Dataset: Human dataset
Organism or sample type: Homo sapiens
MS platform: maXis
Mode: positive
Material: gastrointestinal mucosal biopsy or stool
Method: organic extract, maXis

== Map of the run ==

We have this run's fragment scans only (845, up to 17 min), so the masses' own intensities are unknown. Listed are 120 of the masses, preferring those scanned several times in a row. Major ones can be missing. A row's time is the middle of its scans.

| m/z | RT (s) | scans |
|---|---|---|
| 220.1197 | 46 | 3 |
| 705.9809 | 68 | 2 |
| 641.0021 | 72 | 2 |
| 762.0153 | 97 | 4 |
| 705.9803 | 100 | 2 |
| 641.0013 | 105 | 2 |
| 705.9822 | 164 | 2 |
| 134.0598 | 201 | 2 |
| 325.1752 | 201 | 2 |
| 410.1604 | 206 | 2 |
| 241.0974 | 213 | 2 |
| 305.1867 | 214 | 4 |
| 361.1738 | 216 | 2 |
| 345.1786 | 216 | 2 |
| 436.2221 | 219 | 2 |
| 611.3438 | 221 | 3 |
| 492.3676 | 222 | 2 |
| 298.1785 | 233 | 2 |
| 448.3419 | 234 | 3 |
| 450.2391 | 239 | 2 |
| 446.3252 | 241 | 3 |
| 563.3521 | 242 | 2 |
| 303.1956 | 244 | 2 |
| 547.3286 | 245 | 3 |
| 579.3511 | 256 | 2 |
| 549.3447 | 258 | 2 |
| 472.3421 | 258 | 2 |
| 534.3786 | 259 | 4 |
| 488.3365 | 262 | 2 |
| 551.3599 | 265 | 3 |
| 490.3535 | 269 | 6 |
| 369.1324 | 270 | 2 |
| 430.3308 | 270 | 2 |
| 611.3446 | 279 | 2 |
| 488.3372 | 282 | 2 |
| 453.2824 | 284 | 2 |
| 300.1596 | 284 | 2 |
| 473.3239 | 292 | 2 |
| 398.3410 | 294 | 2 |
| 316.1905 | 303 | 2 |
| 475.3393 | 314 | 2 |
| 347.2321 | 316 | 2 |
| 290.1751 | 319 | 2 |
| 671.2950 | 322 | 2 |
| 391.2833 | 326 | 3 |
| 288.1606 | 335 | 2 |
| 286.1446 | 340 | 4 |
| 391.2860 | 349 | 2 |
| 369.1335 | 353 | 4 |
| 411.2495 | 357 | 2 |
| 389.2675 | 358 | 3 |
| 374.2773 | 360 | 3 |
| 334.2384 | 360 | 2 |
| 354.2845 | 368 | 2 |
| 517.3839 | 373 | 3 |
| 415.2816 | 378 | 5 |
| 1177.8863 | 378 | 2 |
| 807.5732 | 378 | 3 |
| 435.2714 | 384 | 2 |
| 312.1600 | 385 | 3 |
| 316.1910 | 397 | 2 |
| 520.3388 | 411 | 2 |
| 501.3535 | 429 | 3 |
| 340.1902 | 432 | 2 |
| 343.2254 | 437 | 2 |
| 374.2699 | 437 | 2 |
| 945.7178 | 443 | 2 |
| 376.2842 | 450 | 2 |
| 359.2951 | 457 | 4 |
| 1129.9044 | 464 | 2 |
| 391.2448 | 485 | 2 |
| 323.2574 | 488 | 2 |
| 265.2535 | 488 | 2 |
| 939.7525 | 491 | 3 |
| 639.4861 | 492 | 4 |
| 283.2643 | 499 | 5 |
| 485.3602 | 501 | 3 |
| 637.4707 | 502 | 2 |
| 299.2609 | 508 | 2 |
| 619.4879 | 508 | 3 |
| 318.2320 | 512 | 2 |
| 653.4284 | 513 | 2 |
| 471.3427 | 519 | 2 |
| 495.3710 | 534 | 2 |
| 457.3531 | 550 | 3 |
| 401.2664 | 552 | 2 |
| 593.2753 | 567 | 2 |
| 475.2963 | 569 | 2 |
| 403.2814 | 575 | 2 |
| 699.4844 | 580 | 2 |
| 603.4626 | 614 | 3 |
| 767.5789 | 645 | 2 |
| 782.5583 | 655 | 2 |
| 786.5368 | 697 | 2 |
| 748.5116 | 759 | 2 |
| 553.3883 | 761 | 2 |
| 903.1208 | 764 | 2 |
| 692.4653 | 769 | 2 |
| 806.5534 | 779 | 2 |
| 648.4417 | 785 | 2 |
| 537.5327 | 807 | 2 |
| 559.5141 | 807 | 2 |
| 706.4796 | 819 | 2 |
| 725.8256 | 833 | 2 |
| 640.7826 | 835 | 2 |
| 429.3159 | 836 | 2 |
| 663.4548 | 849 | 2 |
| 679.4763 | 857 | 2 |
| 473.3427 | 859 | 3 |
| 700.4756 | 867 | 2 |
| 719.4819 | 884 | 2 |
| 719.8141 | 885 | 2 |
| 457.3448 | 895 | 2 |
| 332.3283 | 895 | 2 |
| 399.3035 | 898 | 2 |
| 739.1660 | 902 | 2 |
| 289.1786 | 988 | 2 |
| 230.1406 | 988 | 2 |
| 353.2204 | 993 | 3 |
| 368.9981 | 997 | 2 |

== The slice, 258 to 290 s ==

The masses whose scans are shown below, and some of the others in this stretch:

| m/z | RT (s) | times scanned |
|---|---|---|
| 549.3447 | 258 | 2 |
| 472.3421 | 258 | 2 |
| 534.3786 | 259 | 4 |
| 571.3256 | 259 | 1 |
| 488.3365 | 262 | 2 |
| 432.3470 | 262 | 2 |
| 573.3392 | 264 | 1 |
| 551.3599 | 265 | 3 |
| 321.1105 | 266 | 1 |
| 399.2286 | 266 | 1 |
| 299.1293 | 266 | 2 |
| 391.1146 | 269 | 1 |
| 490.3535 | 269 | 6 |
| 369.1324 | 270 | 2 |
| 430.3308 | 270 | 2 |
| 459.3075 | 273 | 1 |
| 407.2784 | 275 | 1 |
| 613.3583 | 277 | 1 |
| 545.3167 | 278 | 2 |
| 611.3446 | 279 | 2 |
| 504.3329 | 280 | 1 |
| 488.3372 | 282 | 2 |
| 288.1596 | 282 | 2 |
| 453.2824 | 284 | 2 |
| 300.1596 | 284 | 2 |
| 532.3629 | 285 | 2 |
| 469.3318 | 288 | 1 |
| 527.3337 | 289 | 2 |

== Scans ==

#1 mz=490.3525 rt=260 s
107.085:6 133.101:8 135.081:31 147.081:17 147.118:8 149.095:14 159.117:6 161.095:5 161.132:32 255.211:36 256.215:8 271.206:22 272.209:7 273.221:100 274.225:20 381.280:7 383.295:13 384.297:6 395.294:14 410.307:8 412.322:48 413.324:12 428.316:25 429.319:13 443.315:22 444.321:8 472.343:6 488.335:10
Composition C29H48NO5+; not identified further. (p = 0.99). Likely class: Steroids and steroid derivatives.
Peak assignments:
107.085 C8H11+
133.101 C10H13+
135.081 C9H11O+
147.081 C10H11O+
147.118 C11H15+
149.095 C10H13O+
159.117 C12H15+
161.095 C11H13O+
161.132 C12H17+
255.211 C19H27+
271.206 C19H27O+
273.221 C19H29O+
381.280 C26H37O2+
383.295 C26H39O2+
395.294 C27H39O2+
410.307 C27H40NO2+
412.322 C27H42NO2+ (loss of C2H6O3)
428.316 C27H42NO3+ (loss of C2H6O2)
443.315 C28H43O4+ (loss of CH5NO)
472.343 C29H46NO4+ (loss of H2O)

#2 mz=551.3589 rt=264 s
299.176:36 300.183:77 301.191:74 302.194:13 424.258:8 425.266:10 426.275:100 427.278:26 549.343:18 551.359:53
Tentative composition C32H47N4O4+. (p = 0.50).
Peak assignments:
299.176 C18H23N2O2+
301.191 C18H25N2O2+
424.258 C25H34N3O3+
425.266 C27H37O4+
551.359 C32H47N4O4+ precursor

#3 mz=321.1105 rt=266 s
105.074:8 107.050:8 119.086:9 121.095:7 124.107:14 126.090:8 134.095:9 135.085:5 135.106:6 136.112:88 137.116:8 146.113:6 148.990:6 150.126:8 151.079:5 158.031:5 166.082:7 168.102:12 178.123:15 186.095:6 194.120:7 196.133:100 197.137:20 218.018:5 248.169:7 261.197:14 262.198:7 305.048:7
Composition C18H18NaO4+; not identified further. This ion alone may not settle the call. Some main peaks are unassigned, so the spectrum may be mixed.

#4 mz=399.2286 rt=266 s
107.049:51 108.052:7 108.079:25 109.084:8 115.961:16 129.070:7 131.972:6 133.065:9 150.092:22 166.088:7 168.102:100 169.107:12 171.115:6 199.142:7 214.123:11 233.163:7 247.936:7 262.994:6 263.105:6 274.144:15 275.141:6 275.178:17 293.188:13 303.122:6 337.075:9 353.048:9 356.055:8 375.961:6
Ion C23H31N2O4+, likely [M+H]+ of C23H30N2O4; structure open. (p = 0.88).
Peak assignments:
107.049 C7H7O+
129.070 C10H9+
133.065 C9H9O+
150.092 C9H12NO+
168.102 C9H14NO2+
171.115 C13H15+
214.123 C14H16NO+
233.163 C14H21N2O+
274.144 C16H20NO3+

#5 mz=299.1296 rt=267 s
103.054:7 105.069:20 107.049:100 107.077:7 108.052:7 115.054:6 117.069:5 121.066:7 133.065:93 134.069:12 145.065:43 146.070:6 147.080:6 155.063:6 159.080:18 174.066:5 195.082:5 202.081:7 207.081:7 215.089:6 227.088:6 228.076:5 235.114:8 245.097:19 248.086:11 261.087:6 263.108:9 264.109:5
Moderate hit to Enterolactone, O=C1OCC(Cc2cccc(O)c2)C1Cc1cccc(O)c1; C18H18O4 as [M+H]+. The formula is firmer than the structure. (Furanoid lignans).
Peak assignments:
103.054 C8H7+
105.069 C8H9+
107.049 C7H7O+
115.054 C9H7+
117.069 C9H9+
133.065 C9H9O+
145.065 C10H9O+
159.080 C11H11O+
245.097 C18H13O+ (loss of 3 H2O)

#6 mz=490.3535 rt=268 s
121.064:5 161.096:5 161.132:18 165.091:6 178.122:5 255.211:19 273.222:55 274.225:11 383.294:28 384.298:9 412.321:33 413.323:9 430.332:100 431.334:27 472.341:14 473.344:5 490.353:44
Ion C29H48NO5+, likely [M+H]+ of C29H47NO5; structure open. (p = 0.94). Likely class: Steroids and steroid derivatives.
Possible structures for C29H47NO5 [M+H]+ (probability):
CC(=O)OC1CC(CO)CNC12OC1CC3C4CCC5CC(O)CCC5(C)C4CCC3(C)C1C2C (in silico) 15%
CC(=O)OC1CCC2(C)C(CCC3C2CCC2(C)C3CC3OC4(NCC(CO)CC4O)C(C)C32)C1 (in silico) 3%
none of these 82%
Peak assignments:
121.064 C8H9O+
161.096 C11H13O+
161.132 C12H17+
165.091 C10H13O2+
178.122 C11H16NO+
255.211 C19H27+
273.222 C19H29O+
383.294 C26H39O2+
412.321 C27H42NO2+ (loss of C2H6O3)
430.332 C27H44NO3+ (loss of C2H4O2)
472.341 C29H46NO4+ (loss of H2O)
490.353 C29H48NO5+ precursor

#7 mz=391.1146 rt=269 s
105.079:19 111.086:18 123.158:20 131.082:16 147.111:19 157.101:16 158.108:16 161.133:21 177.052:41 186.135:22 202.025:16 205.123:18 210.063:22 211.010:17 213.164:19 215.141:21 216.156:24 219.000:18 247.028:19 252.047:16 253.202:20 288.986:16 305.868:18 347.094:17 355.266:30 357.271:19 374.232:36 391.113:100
Composition C21H20NaO6+; not identified further. This ion alone may not settle the call. Some main peaks are unassigned, so the spectrum may be mixed.

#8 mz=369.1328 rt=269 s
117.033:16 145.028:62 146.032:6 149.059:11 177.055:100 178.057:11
curcumin, C21H20O6, [M+H]+, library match (level 2). SMILES O=C(C=Cc1ccc(O)c(OC)c1)CC(=O)C=Cc1ccc(O)c(OC)c1. Compound class: Phenylpropanoids and polyketides / Diarylheptanoids.
Peak assignments:
117.033 C8H5O+
145.028 C9H5O2+
149.059 C9H9O2+ (piece *C=Cc1ccc(O)c(OC)c1)
177.055 C10H9O3+ feruloyl acylium

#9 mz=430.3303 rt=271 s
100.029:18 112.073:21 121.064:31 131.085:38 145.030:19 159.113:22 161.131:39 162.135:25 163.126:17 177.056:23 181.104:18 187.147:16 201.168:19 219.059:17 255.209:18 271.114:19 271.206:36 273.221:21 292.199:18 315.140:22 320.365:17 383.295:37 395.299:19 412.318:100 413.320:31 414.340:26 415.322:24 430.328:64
Tentative composition C27H44NO3+.

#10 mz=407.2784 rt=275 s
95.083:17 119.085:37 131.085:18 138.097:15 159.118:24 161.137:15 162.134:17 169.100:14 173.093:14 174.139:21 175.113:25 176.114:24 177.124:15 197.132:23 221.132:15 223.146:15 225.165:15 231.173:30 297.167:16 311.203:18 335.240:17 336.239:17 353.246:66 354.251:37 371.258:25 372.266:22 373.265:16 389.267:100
Ion C24H39O5+, likely [M+H]+ of C24H38O5; structure open. (p = 0.82). Likely class: Steroids and steroid derivatives.
Possible structures for C24H38O5 [M+H]+ (probability):
CC(CCC(=O)O)C1CCC2C3C(=O)C(O)C4CC(O)CCC4(C)C3CCC12C 7%
2beta,3beta-Dihydroxy-6-oxo-5alpha-cholan-24-oic Acid, CC(CCC(=O)O)C1CCC2C3CC(=O)C4CC(O)C(O)CC4(C)C3CCC12C 4%
none of these 89%
Peak assignments:
119.085 C9H11+
131.085 C10H11+
159.118 C12H15+
169.100 C13H13+
175.113 C12H15O+
197.132 C15H17+
221.132 C17H17+
223.146 C17H19+
231.173 C16H23O+
297.167 C16H25O5+
311.203 C21H27O2+
353.246 C24H33O2+ (loss of 3 H2O)
371.258 C24H35O3+ (loss of 2 H2O)
389.267 C24H37O4+ (loss of H2O)

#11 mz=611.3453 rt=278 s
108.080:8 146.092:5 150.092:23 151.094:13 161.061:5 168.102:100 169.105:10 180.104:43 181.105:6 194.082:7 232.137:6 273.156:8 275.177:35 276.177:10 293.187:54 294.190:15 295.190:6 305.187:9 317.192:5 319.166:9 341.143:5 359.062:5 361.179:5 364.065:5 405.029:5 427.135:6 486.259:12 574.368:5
Ion C33H47N4O7+, likely [M+H]+ of C33H46N4O7; structure open. (p = 0.81). Likely class: Tetrapyrroles and derivatives.
Peak assignments:
108.080 C7H10N+
146.092 C5H12N3O2+
150.092 C9H12NO+
161.061 C10H9O2+
168.102 C9H14NO2+
194.082 C10H12NO3+
273.156 C11H21N4O4+
276.177 C13H26NO5+
317.192 C23H25O+
341.143 C14H21N4O6+
359.062 C15H11N4O7+
361.179 C24H25O3+

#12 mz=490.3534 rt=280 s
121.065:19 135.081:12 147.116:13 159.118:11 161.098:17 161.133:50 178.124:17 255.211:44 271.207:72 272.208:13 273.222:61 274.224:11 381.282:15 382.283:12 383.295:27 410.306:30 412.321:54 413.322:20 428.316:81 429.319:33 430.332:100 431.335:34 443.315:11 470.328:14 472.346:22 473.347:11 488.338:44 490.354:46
Tentative composition C29H48NO5+. (p = 0.88). Likely class: Steroids and steroid derivatives.
Peak assignments:
121.065 C8H9O+
135.081 C9H11O+
147.116 C11H15+
161.133 C12H17+
178.124 C11H16NO+
255.211 C19H27+
271.207 C19H27O+
273.222 C19H29O+
381.282 C26H37O2+
383.295 C26H39O2+
410.306 C27H40NO2+
412.321 C27H42NO2+ (loss of C2H6O3)
428.316 C27H42NO3+ (loss of C2H6O2)
430.332 C27H44NO3+ (loss of C2H4O2)
443.315 C28H43O4+ (loss of CH5NO)
472.346 C29H46NO4+ (loss of H2O)
490.354 C29H48NO5+ precursor

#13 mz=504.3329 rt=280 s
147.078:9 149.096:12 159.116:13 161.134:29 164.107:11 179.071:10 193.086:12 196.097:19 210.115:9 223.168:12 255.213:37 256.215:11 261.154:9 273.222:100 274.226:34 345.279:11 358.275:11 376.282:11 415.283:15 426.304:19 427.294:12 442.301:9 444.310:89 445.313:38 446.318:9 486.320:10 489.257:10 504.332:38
Ion C29H46NO6+, likely [M+H]+ of C29H45NO6; structure open. (p = 0.91). Likely class: Steroids and steroid derivatives.
Possible structures for C29H45NO6 [M+H]+ (probability):
CC(=O)OC1CC(C(=O)O)CNC12OC1CC3C4CCC5CC(O)CCC5(C)C4CCC3(C)C1C2C (in silico) 11%
none of these 89%
Peak assignments:
149.096 C10H13O+
159.116 C12H15+
164.107 C10H14NO+
179.071 C10H11O3+
193.086 C11H13O3+
196.097 C10H14NO3+
223.168 C14H23O2+
255.213 C19H27+
273.222 C19H29O+
345.279 C23H37O2+
358.275 C23H36NO2+
376.282 C23H38NO3+
415.283 C26H39O4+ (loss of C3H7NO2)
426.304 C27H40NO3+ (loss of C2H6O3)
444.310 C27H42NO4+ (loss of C2H4O2)
486.320 C29H44NO5+ (loss of H2O)
504.332 C29H46NO6+ precursor

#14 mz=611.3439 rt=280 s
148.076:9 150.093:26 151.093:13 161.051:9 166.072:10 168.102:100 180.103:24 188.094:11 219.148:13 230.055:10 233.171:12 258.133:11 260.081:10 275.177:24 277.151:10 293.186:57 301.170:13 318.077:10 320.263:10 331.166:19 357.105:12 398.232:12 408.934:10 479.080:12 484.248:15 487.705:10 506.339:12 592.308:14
Ion C33H47N4O7+, likely [M+H]+ of C33H46N4O7; structure open. (p = 0.79). Likely class: Tetrapyrroles and derivatives. This scan alone may not settle the call.
Peak assignments:
148.076 C9H10NO+
150.093 C9H12NO+
166.072 C5H12NO5+
168.102 C9H14NO2+
180.103 C10H14NO2+
219.148 C13H19N2O+
230.055 C11H8N3O3+
258.133 C12H20NO5+
260.081 C16H10N3O+
277.151 C10H21N4O5+
293.186 C16H25N2O3+
318.077 C19H12NO4+
357.105 C18H17N2O6+
506.339 C31H44N3O3+

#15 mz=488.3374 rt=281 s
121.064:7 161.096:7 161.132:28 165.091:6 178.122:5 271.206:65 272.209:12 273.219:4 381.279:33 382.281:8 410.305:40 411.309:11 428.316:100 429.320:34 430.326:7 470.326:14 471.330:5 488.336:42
Ion C29H46NO5+, likely [M+H]+ of C29H45NO5; structure open. (p = 0.97). Likely class: Steroids and steroid derivatives.
Peak assignments:
121.064 C8H9O+
161.096 C11H13O+
161.132 C12H17+
165.091 C10H13O2+
178.122 C11H16NO+
271.206 C19H27O+
273.219 C19H29O+
381.279 C26H37O2+
410.305 C27H40NO2+ (loss of C2H6O3)
428.316 C27H42NO3+ (loss of C2H4O2)
470.326 C29H44NO4+ (loss of H2O)
488.336 C29H46NO5+ precursor

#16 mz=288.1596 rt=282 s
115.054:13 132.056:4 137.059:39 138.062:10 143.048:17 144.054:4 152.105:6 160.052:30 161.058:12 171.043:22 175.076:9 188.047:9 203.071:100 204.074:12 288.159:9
Composition C17H22NO3+; not identified further. (p = 1.00). Likely class: Phenols.
Peak assignments:
115.054 C9H7+
137.059 C8H9O2+
143.048 C10H7O+
171.043 C11H7O2+
175.076 C11H11O2+
203.071 C12H11O3+ (loss of C5H11N)
288.159 C17H22NO3+ precursor

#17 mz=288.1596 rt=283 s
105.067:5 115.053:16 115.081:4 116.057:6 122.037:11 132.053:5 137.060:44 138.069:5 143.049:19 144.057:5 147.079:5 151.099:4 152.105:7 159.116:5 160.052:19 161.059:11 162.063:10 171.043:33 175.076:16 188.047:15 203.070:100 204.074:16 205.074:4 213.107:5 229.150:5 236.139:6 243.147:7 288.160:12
Composition C17H22NO3+; not identified further. (p = 1.00). Likely class: Phenols.
Peak assignments:
115.053 C9H7+
137.060 C8H9O2+
143.049 C10H7O+
147.079 C10H11O+
152.105 C9H14NO+
159.116 C12H15+
161.059 C10H9O2+
171.043 C11H7O2+
175.076 C11H11O2+
203.070 C12H11O3+ (loss of C5H11N)
288.160 C17H22NO3+ precursor

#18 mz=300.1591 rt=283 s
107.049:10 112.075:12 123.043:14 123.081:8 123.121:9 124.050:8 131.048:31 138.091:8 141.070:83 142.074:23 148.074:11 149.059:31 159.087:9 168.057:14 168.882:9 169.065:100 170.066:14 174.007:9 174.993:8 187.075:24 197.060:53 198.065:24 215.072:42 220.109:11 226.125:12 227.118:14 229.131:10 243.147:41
[M+H]+ of C18H21NO3; best candidate, uncertain: O=C(C=CC=CC=Cc1ccc(O)c(O)c1)N1CCCCC1. (p = 0.63).
Possible structures for C18H21NO3 [M+H]+ (probability):
O=C(C=CC=CC=Cc1ccc(O)c(O)c1)N1CCCCC1 63%
none of these 37%
Peak assignments:
107.049 C7H7O+
112.075 C6H10NO+
123.043 C7H7O2+
123.081 C8H11O+
131.048 C9H7O+
138.091 C8H12NO+
141.070 C11H9+
149.059 C9H9O2+
169.065 C12H9O+
187.075 C12H11O2+
197.060 C13H9O2+
215.072 C13H11O3+ (loss of C5H11N)

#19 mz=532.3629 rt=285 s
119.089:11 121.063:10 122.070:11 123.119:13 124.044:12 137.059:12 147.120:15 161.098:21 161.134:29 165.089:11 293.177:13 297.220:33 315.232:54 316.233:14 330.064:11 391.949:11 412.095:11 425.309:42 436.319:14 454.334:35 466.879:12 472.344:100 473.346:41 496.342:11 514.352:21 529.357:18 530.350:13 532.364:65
Tentative composition C31H50NO6+. (p = 0.80).
Peak assignments:
121.063 C8H9O+
137.059 C8H9O2+
293.177 C17H25O4+
297.220 C21H29O+
315.232 C21H31O2+
425.309 C28H41O3+
436.319 C29H42NO2+
454.334 C29H44NO3+ (loss of C2H6O3)
472.344 C29H46NO4+ (loss of C2H4O2)
496.342 C31H46NO4+ (loss of 2 H2O)
514.352 C31H48NO5+ (loss of H2O)
532.364 C31H50NO6+ precursor

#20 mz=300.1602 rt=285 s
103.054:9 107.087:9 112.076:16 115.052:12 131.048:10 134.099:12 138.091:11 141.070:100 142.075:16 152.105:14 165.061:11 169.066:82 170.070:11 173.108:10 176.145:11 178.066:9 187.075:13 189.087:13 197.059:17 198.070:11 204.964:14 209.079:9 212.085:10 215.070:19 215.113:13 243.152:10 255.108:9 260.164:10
[M+H]+ of C18H21NO3; best candidate, uncertain: O=C(C=CC=CC=Cc1ccc(O)c(O)c1)N1CCCCC1. This scan alone may not settle the call. (p = 0.62).
Possible structures for C18H21NO3 [M+H]+ (probability):
O=C(C=CC=CC=Cc1ccc(O)c(O)c1)N1CCCCC1 62%
none of these 38%
Peak assignments:
103.054 C8H7+
107.087 C8H11+
112.076 C6H10NO+
131.048 C9H7O+
138.091 C8H12NO+
141.070 C11H9+
152.105 C9H14NO+
169.066 C12H9O+
187.075 C12H11O2+
197.059 C13H9O2+
215.070 C13H11O3+ (loss of C5H11N)

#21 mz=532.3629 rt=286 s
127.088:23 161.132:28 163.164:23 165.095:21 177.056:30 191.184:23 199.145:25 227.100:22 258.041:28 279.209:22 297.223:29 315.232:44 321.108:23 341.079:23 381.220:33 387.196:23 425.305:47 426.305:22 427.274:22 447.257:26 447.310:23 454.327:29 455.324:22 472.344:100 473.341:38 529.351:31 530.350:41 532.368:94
Tentative composition C31H50NO6+. This scan alone may not settle the call. (p = 0.78).
Peak assignments:
161.132 C12H17+
177.056 C10H9O3+
279.209 C21H27+
297.223 C21H29O+
315.232 C21H31O2+
425.305 C28H41O3+
447.310 C27H43O5+ (loss of C4H7NO)
472.344 C29H46NO4+ (loss of C2H4O2)
532.368 C31H50NO6+ precursor

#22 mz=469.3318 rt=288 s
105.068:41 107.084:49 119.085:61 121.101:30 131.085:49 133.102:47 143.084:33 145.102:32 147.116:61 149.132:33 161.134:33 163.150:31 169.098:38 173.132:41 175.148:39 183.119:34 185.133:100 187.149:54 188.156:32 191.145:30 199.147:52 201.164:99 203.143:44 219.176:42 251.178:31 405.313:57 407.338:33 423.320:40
Ion C30H45O4+, likely [M+H]+ of C30H44O4; structure open. (p = 0.71).
Peak assignments:
105.068 C8H9+
107.084 C8H11+
119.085 C9H11+
121.101 C9H13+
131.085 C10H11+
133.102 C10H13+
143.084 C11H11+
145.102 C11H13+
147.116 C11H15+
149.132 C11H17+
173.132 C13H17+
175.148 C13H19+
185.133 C14H17+
187.149 C14H19+
199.147 C15H19+
201.164 C15H21+
203.143 C14H19O+
219.176 C15H23O+
251.178 C19H23+
405.313 C29H41O+ (loss of CH2O2 + H2O)

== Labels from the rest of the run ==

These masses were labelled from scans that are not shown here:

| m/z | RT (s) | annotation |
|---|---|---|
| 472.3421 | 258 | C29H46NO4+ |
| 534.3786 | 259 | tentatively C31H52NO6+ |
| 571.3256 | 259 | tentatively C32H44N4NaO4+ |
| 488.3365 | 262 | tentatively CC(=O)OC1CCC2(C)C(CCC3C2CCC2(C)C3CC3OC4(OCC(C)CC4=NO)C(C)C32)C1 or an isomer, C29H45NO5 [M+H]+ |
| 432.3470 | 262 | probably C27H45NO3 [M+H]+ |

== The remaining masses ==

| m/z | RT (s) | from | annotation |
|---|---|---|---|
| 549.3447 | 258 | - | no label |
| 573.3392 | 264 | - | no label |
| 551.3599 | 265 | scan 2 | tentatively C32H47N4O4+ |
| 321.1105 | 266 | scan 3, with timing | probably [M+Na]+ of the molecule that gives 299.1293 (tentatively Enterolactone or an isomer) |
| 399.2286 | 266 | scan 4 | probably C23H30N2O4 [M+H]+ |
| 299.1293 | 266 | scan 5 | tentatively Enterolactone or an isomer, C18H18O4 [M+H]+ |
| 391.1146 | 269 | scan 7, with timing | probably [M+Na]+ of the molecule that gives 369.1324 (putatively curcumin) |
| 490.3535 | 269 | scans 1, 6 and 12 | probably C29H47NO5 [M+H]+ |
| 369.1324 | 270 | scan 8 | putatively curcumin, C21H20O6 [M+H]+ |
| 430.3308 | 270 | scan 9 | tentatively C27H44NO3+ |
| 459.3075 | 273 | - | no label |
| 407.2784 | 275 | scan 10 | probably C24H38O5 [M+H]+ |
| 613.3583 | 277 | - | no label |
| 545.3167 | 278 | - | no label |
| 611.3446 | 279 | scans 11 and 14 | probably C33H46N4O7 [M+H]+ |
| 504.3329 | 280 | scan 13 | probably C29H45NO6 [M+H]+ |
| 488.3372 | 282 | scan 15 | probably C29H45NO5 [M+H]+ |
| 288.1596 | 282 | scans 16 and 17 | C17H22NO3+ |
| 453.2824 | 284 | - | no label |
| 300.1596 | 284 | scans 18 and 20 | tentatively O=C(C=CC=CC=Cc1ccc(O)c(O)c1)N1CCCCC1, C18H21NO3 [M+H]+ |
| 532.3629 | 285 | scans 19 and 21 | tentatively C31H50NO6+ |
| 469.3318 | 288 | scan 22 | probably C30H44O4 [M+H]+ |
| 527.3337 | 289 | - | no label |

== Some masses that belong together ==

- At 266 s, 2 masses probably come from one molecule, tentatively Enterolactone or an isomer (C18H18O4): 299.1293 [M+H]+ and 321.1105 [M+Na]+.
- At 270 s, 2 masses probably come from one molecule, putatively curcumin (C21H20O6): 369.1324 [M+H]+ and 391.1146 [M+Na]+.